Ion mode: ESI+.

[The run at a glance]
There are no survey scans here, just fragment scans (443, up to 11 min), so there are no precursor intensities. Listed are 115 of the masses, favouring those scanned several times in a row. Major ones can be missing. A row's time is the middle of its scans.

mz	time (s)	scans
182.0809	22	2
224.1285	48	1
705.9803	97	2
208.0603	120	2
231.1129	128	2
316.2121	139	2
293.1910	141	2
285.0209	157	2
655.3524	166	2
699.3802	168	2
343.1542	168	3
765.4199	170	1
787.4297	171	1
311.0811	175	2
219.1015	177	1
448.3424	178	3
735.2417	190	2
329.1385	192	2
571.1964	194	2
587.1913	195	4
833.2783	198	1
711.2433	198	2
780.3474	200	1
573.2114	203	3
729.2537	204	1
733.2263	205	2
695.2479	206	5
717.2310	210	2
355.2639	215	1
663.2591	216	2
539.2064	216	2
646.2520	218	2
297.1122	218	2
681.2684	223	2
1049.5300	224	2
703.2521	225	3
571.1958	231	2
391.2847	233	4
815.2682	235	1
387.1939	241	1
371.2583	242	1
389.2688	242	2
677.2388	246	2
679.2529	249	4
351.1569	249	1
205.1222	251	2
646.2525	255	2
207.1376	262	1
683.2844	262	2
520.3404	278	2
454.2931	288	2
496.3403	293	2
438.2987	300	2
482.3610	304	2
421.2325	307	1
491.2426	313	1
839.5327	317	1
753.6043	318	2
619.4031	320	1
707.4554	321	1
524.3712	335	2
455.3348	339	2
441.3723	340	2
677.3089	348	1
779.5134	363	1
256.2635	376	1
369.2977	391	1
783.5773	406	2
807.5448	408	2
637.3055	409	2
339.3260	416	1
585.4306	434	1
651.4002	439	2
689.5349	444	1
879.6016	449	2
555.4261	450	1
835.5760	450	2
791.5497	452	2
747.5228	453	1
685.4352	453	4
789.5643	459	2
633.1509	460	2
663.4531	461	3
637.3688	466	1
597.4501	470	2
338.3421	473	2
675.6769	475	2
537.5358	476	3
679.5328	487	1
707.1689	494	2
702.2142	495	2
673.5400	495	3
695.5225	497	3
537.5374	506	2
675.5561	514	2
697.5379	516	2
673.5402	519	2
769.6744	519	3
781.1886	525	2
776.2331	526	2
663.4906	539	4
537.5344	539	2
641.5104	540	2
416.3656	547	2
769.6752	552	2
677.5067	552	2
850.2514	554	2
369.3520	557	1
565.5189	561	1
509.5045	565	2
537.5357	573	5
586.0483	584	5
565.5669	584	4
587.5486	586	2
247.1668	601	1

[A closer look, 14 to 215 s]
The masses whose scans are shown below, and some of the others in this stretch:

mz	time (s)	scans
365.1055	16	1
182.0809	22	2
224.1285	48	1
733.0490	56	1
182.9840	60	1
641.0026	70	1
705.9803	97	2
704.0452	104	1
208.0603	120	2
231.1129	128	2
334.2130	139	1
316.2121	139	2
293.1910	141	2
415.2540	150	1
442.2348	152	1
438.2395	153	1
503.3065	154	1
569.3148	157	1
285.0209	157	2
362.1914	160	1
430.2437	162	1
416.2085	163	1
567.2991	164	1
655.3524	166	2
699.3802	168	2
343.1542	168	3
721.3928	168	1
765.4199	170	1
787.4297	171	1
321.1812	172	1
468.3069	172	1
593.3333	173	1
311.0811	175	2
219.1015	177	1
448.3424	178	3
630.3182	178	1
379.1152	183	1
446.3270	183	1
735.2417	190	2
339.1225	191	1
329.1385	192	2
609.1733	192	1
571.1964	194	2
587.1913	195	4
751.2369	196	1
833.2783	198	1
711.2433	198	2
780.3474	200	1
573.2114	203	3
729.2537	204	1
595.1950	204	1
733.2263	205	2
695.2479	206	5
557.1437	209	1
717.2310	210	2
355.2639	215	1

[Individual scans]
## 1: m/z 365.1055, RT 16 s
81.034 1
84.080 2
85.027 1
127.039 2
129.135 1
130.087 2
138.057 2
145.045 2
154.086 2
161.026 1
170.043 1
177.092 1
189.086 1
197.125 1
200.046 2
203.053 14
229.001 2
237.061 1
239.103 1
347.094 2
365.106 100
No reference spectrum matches. Formula: undetermined. Mass differences fit H2O to 347.094, C6H10O5 to 203.053. Fragments with one fitting formula: 127.039 C6H7O3+, 84.080 C5H10N+.

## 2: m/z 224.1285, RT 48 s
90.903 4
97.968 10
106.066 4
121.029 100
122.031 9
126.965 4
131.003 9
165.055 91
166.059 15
C12H18NO3+; most likely C12H18NO3 as [M]+. No structure assigned. Estimated probability 0.76.
Candidates for C12H18NO3 [M]+, with the chance of each: 0.30 4-Hydroxybenzoylcholine, C[N+](C)(C)CCOC(=O)c1ccc(O)cc1; 0.70 something else
Peaks: m/z 121.029 C7H5O2+; m/z 165.055 C9H9O3+ (C3H9N lost)

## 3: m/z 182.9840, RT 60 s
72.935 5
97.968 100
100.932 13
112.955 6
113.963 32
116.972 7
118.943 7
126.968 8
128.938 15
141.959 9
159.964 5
Likely inorganic or metal-containing ion. Estimated probability 0.80.

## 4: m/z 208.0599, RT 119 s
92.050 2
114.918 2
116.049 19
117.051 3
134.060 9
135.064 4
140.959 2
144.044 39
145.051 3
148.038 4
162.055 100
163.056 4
C10H10NO4+; most likely C10H9NO4 as [M+H]+. No structure assigned. Estimated probability 1.00.
Candidates for C10H9NO4 [M+H]+, with the chance of each: 0.14 2-(7-hydroxy-2-oxo-1,3-dihydroindol-3-yl)acetic acid, O=C(O)CC1C(=O)Nc2c(O)cccc21; 0.05 2-(6-hydroxy-2-oxo-1,3-dihydroindol-3-yl)acetic acid, O=C(O)CC1C(=O)Nc2cc(O)ccc21; 0.03 2-(5-hydroxy-2-oxo-1,3-dihydroindol-3-yl)acetic acid, O=C(O)CC1C(=O)Nc2ccc(O)cc21 (in silico); 0.78 something else
Peaks: m/z 116.049 C8H6N+ (C2H4O4 lost); m/z 134.060 C8H8NO+ (C2H2O3 lost); m/z 144.044 C9H6NO+ (CH2O2 + H2O lost); m/z 162.055 C9H8NO2+ (CH2O2 lost)

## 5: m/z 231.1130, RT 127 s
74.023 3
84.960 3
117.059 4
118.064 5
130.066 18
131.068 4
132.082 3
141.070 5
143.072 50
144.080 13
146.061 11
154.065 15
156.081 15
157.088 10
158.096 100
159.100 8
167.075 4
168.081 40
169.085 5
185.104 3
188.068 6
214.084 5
Tetrahydroharman-3-carboxylic acid, C13H14N2O2, [M+H]+, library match (level 2). SMILES CC1NC(C(=O)O)Cc2c1[nH]c1ccccc21.
Peaks: m/z 74.023 C2H4NO2+; m/z 118.064 C8H8N+; m/z 130.066 C9H8N+ indolylmethyl (quinolinium); m/z 143.072 C10H9N+•; m/z 144.080 C10H10N+ (C3H5NO2 lost); m/z 154.065 C11H8N+ (C2H7NO2 lost); m/z 156.081 C11H10N+ (C2H5NO2 lost); m/z 157.088 C11H11N+•; m/z 158.096 C11H12N+ (C2H3NO2 lost); m/z 168.081 C12H10N+ (CH5NO2 lost)

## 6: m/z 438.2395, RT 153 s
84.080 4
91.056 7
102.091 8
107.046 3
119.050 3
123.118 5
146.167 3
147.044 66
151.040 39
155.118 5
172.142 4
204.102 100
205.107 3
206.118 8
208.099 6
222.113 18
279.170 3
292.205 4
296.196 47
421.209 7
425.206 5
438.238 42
Tentatively Dicoumaroyl Spermidine, O=C(C=Cc1ccc(O)cc1)NCCCCNCCCNC(=O)C=Cc1ccc(O)cc1 (C25H31N3O4, [M+H]+). Estimated probability 0.60.
Candidates for C25H31N3O4 [M+H]+, with the chance of each: 0.60 Dicoumaroyl Spermidine, O=C(C=Cc1ccc(O)cc1)NCCCCNCCCNC(=O)C=Cc1ccc(O)cc1; 0.40 something else
Peaks: m/z 102.091 C5H12NO+; m/z 147.044 C9H7O2+; m/z 151.040 C8H7O3+; m/z 155.118 C8H15N2O+; m/z 204.102 C12H14NO2+; m/z 206.118 C12H16NO2+; m/z 222.113 C12H16NO3+; m/z 296.196 C15H26N3O3+; m/z 438.238 precursor

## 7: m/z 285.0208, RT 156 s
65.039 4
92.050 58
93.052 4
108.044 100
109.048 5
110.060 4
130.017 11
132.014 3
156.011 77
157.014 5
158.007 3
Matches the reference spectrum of Sulfachloropyridazine. Formula C10H9ClN4O2S, ion [M+H]+, structure Nc1ccc(S(=O)(=O)Nc2ccc(Cl)nn2)cc1.
Peaks: m/z 65.039 C5H5+; m/z 92.050 C6H6N+; m/z 108.044 C6H6NO+; m/z 110.060 C6H8NO+; m/z 130.017 C4H5ClN3+; m/z 156.011 C6H6NO2S+

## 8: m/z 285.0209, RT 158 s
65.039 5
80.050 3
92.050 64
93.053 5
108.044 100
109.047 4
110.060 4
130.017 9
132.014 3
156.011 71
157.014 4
C10H9ClN4O2S, seen as [M+H]+. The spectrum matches Sulfachloropyridazine, Nc1ccc(S(=O)(=O)Nc2ccc(Cl)nn2)cc1 (MSI level 2).
Peaks: m/z 65.039 C5H5+; m/z 80.050 C5H6N+; m/z 92.050 C6H6N+; m/z 108.044 C6H6NO+; m/z 110.060 C6H8NO+; m/z 130.017 C4H5ClN3+; m/z 156.011 C6H6NO2S+

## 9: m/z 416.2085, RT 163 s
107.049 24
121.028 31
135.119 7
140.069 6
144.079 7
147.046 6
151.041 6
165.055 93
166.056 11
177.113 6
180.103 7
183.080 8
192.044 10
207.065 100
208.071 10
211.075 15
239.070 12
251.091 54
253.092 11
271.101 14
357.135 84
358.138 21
Best ion formula, uncertain: C23H30NO6+. Estimated probability 0.55.
Peaks: m/z 107.049 C7H7O+; m/z 121.028 C7H5O2+; m/z 165.055 C9H9O3+; m/z 180.103 C10H14NO2+; m/z 183.080 C13H11O+; m/z 207.065 C11H11O4+; m/z 211.075 C14H11O2+; m/z 239.070 C15H11O3+; m/z 251.091 C13H15O5+

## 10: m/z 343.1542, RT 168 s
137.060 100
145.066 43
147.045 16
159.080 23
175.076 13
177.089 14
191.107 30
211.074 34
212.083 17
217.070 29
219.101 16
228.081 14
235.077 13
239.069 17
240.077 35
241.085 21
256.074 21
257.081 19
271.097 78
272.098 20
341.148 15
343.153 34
Composition C20H23O5+; not identified further. Estimated probability 0.99.
Peaks: m/z 137.060 C8H9O2+; m/z 159.080 C11H11O+; m/z 191.107 C12H15O2+; m/z 212.083 C14H12O2+•; m/z 219.101 C13H15O3+; m/z 240.077 C15H12O3+•; m/z 256.074 C15H12O4+•; m/z 257.081 C15H13O4+ (C5H10O lost); m/z 271.097 C16H15O4+ (C4H8O lost)

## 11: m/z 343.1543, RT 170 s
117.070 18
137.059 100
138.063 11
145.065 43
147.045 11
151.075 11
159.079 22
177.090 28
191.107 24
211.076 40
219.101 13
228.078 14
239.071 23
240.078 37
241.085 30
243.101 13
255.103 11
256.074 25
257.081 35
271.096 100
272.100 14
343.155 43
Composition C20H23O5+; not identified further. Estimated probability 0.99.
Peaks: m/z 117.070 C9H9+; m/z 137.059 C8H9O2+; m/z 145.065 C10H9O+; m/z 151.075 C9H11O2+; m/z 177.090 C11H13O2+; m/z 191.107 C12H15O2+; m/z 211.076 C14H11O2+; m/z 219.101 C13H15O3+; m/z 228.078 C14H12O3+•; m/z 239.071 C15H11O3+; m/z 240.078 C15H12O3+•; m/z 243.101 C15H15O3+; m/z 256.074 C15H12O4+•; m/z 257.081 C15H13O4+ (C5H10O lost); m/z 271.096 C16H15O4+ (C4H8O lost); m/z 343.155 precursor

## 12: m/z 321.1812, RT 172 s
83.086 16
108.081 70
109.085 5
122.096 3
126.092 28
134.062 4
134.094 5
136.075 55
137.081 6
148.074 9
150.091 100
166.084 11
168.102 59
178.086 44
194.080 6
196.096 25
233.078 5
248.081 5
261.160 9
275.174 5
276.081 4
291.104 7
C17H25N2O4+; most likely C17H24N2O4 as [M+H]+. No structure assigned. A better scan would help confirm this. Estimated probability 0.85.
Peaks: m/z 83.086 C6H11+; m/z 108.081 C7H10N+; m/z 126.092 C7H12NO+; m/z 136.075 C8H10NO+; m/z 150.091 C9H12NO+; m/z 168.102 C9H14NO2+; m/z 178.086 C10H12NO2+; m/z 194.080 C10H12NO3+; m/z 196.096 C10H14NO3+; m/z 261.160 C15H21N2O2+ (C2H4O2 lost)

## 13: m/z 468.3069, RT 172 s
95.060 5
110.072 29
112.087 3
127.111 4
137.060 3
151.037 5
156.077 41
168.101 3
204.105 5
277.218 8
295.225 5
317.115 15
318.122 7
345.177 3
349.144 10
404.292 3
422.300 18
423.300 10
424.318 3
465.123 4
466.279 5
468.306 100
C24H42N3O6+; most likely C24H41N3O6 as [M+H]+. No structure assigned. Estimated probability 0.77. Likely class: Carboxylic acids and derivatives.
Peaks: m/z 95.060 C5H7N2+; m/z 110.072 C5H8N3+; m/z 112.087 C5H10N3+; m/z 127.111 C8H15O+; m/z 137.060 C8H9O2+; m/z 151.037 C6H5N3O2+•; m/z 156.077 C6H10N3O2+; m/z 168.101 C9H14NO2+; m/z 295.225 C16H29N3O2+•; m/z 404.292 C23H38N3O3+ (CH2O2 + H2O lost); m/z 422.300 C23H40N3O4+ (CH2O2 lost); m/z 468.306 precursor

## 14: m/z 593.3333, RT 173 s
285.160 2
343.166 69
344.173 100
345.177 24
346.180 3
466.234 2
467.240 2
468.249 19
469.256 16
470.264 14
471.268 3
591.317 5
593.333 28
C33H45N4O6+; most likely C33H44N4O6 as [M+H]+. No structure assigned. Estimated probability 0.88.
Candidates for C33H44N4O6 [M+H]+, with the chance of each: 0.12 CCC1=C(C)C(=O)NC1CC1=NC(=Cc2[nH]c(CC3NC(=O)C(CC)C3C)c(C)c2CCC(=O)O)C(CCC(=O)O)=C1C (in silico); 0.04 CCC=C(C)C(Cc1[nH]c(C=C2N=C(CC3NC(=O)C(C)=C3CC)C(C)=C2CCC(=O)O)c(CCC(=O)O)c1C)NC=O; 0.84 something else
Peaks: m/z 343.166 C19H23N2O4+; m/z 344.173 C19H24N2O4+•; m/z 468.249 C26H34N3O5+; m/z 469.256 C26H35N3O5+•; m/z 470.264 C26H36N3O5+; m/z 593.333 precursor

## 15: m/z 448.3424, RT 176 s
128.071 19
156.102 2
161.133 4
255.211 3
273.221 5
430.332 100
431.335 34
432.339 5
Composition C27H46NO4+; not identified further. Estimated probability 1.00. Likely class: Steroids and steroid derivatives.
Peaks: m/z 128.071 C6H10NO2+; m/z 161.133 C12H17+; m/z 273.221 C19H29O+; m/z 430.332 C27H44NO3+ (H2O lost)

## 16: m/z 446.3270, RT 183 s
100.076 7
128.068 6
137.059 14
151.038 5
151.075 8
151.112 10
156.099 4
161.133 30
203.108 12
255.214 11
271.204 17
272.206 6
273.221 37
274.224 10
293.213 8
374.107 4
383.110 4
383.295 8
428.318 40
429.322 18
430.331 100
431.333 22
Composition C27H44NO4+; not identified further. A better scan would help confirm this.

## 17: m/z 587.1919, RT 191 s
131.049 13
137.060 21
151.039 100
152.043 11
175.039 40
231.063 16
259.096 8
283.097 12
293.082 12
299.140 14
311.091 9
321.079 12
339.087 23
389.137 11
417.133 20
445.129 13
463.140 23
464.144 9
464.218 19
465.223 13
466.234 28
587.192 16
Best formula C32H31F3N2O3 as [M+K]+; not identified further.
Peaks: m/z 131.049 C9H7O+; m/z 151.039 C8H7O3+; m/z 175.039 C10H7O3+; m/z 231.063 C11H10F3O2+; m/z 299.140 C17H24KO2+; m/z 339.087 C20H12F3NO+•; m/z 389.137 C20H23F3KNO+•; m/z 445.129 C25H21F3KN2+; m/z 464.218 C29H29F3NO+; m/z 465.223 C29H31F2O3+; m/z 466.234 C29H31F3NO+; m/z 587.192 precursor

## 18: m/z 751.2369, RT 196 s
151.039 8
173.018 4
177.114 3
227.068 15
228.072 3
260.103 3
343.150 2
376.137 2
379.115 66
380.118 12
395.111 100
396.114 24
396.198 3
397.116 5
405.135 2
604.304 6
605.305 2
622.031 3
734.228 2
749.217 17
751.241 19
Best ion formula, uncertain: C40H40NaO13+. Another ion of the same compound would help confirm this. Estimated probability 0.76.
Peaks: m/z 151.039 C8H7O3+; m/z 227.068 C12H12NaO3+; m/z 379.115 C20H20NaO6+; m/z 395.111 C20H20NaO7+; m/z 751.241 precursor

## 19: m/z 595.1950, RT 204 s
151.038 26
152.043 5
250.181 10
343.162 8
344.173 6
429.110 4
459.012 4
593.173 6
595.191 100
Best ion formula, uncertain: C33H32NaO9+. Another ion of the same compound would help confirm this.

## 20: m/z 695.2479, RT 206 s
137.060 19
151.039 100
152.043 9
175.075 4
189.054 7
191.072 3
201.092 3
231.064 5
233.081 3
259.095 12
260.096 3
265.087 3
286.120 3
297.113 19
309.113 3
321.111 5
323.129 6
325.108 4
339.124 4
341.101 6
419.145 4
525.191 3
Composition C40H39O11+; not identified further. Estimated probability 0.95.
Peaks: m/z 137.060 C8H9O2+; m/z 151.039 C8H7O3+; m/z 175.075 C11H11O2+; m/z 189.054 C11H9O3+; m/z 297.113 C18H17O4+; m/z 325.108 C19H17O5+; m/z 341.101 C19H17O6+

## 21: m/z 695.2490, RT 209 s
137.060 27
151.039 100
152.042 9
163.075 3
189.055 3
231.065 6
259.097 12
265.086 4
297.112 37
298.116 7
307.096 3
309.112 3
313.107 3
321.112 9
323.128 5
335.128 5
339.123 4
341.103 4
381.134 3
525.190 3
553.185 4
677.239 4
Composition C40H39O11+; not identified further. Estimated probability 0.95.
Peaks: m/z 137.060 C8H9O2+; m/z 151.039 C8H7O3+; m/z 231.065 C13H11O4+; m/z 259.097 C15H15O4+; m/z 265.086 C17H13O3+; m/z 297.112 C18H17O4+; m/z 321.112 C20H17O4+; m/z 323.128 C20H19O4+; m/z 335.128 C21H19O4+; m/z 553.185 C33H29O8+

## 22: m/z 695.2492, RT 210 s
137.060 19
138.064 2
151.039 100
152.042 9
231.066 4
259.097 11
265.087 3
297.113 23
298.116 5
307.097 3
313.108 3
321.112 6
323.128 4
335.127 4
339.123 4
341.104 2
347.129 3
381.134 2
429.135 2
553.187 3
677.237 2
Composition C40H39O11+; not identified further. Estimated probability 0.95.
Peaks: m/z 137.060 C8H9O2+; m/z 151.039 C8H7O3+; m/z 259.097 C15H15O4+; m/z 297.113 C18H17O4+; m/z 321.112 C20H17O4+; m/z 335.127 C21H19O4+

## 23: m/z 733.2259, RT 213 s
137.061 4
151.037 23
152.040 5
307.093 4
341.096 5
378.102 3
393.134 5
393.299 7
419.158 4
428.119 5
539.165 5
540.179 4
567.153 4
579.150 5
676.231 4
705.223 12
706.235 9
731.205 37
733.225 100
Best ion formula, uncertain: C40H38NaO12+. Another ion of the same compound would help confirm this.

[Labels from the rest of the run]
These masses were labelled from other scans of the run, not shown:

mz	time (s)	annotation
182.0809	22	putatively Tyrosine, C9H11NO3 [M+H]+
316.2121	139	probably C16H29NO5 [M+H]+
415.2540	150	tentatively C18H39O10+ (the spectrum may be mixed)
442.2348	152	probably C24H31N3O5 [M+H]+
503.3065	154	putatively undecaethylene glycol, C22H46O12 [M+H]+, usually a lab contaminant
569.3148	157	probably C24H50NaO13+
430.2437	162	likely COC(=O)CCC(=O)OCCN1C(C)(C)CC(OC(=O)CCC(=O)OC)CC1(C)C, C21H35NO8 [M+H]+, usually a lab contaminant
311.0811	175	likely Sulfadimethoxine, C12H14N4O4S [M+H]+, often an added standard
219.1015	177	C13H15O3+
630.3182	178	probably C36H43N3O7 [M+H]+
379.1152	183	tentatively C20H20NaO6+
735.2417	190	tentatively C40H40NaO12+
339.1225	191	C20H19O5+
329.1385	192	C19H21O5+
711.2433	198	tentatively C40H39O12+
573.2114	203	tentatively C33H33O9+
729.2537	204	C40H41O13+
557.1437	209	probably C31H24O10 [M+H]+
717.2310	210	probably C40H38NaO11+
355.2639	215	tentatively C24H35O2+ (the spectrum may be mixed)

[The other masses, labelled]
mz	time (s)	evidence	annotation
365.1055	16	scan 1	unknown
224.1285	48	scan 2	probably C12H18NO3 [M]+
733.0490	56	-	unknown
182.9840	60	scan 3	probably an inorganic or metal-containing ion
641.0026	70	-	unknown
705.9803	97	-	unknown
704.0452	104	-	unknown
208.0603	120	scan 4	probably C10H9NO4 [M+H]+
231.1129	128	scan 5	putatively Tetrahydroharman-3-carboxylic acid, C13H14N2O2 [M+H]+
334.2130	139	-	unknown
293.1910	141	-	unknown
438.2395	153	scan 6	tentatively Dicoumaroyl Spermidine, C25H31N3O4 [M+H]+
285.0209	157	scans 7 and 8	putatively Sulfachloropyridazine, C10H9ClN4O2S [M+H]+, often an added standard
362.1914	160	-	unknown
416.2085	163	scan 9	tentatively C23H30NO6+
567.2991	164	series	probably an ethoxylated polymer, one of a series with steps of C2H4O
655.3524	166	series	probably an ethoxylated polymer, one of a series with steps of C2H4O
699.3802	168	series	probably an ethoxylated polymer, one of a series with steps of C2H4O
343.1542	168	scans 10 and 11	C20H23O5+
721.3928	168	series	probably an ethoxylated polymer, one of a series with steps of C2H4O
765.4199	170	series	probably an ethoxylated polymer, one of a series with steps of C2H4O
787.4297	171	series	probably an ethoxylated polymer, one of a series with steps of C2H4O
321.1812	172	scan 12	probably C17H24N2O4 [M+H]+
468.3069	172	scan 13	probably C24H41N3O6 [M+H]+
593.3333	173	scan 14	probably C33H44N4O6 [M+H]+
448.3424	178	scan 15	C27H46NO4+
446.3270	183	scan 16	probably C27H44NO4+
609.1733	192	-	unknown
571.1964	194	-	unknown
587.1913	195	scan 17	probably C32H31F3N2O3 [M+K]+
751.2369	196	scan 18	tentatively C40H40NaO13+
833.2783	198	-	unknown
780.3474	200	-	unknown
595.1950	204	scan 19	tentatively C33H32NaO9+
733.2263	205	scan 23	tentatively C40H38NaO12+
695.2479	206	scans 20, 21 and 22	C40H39O11+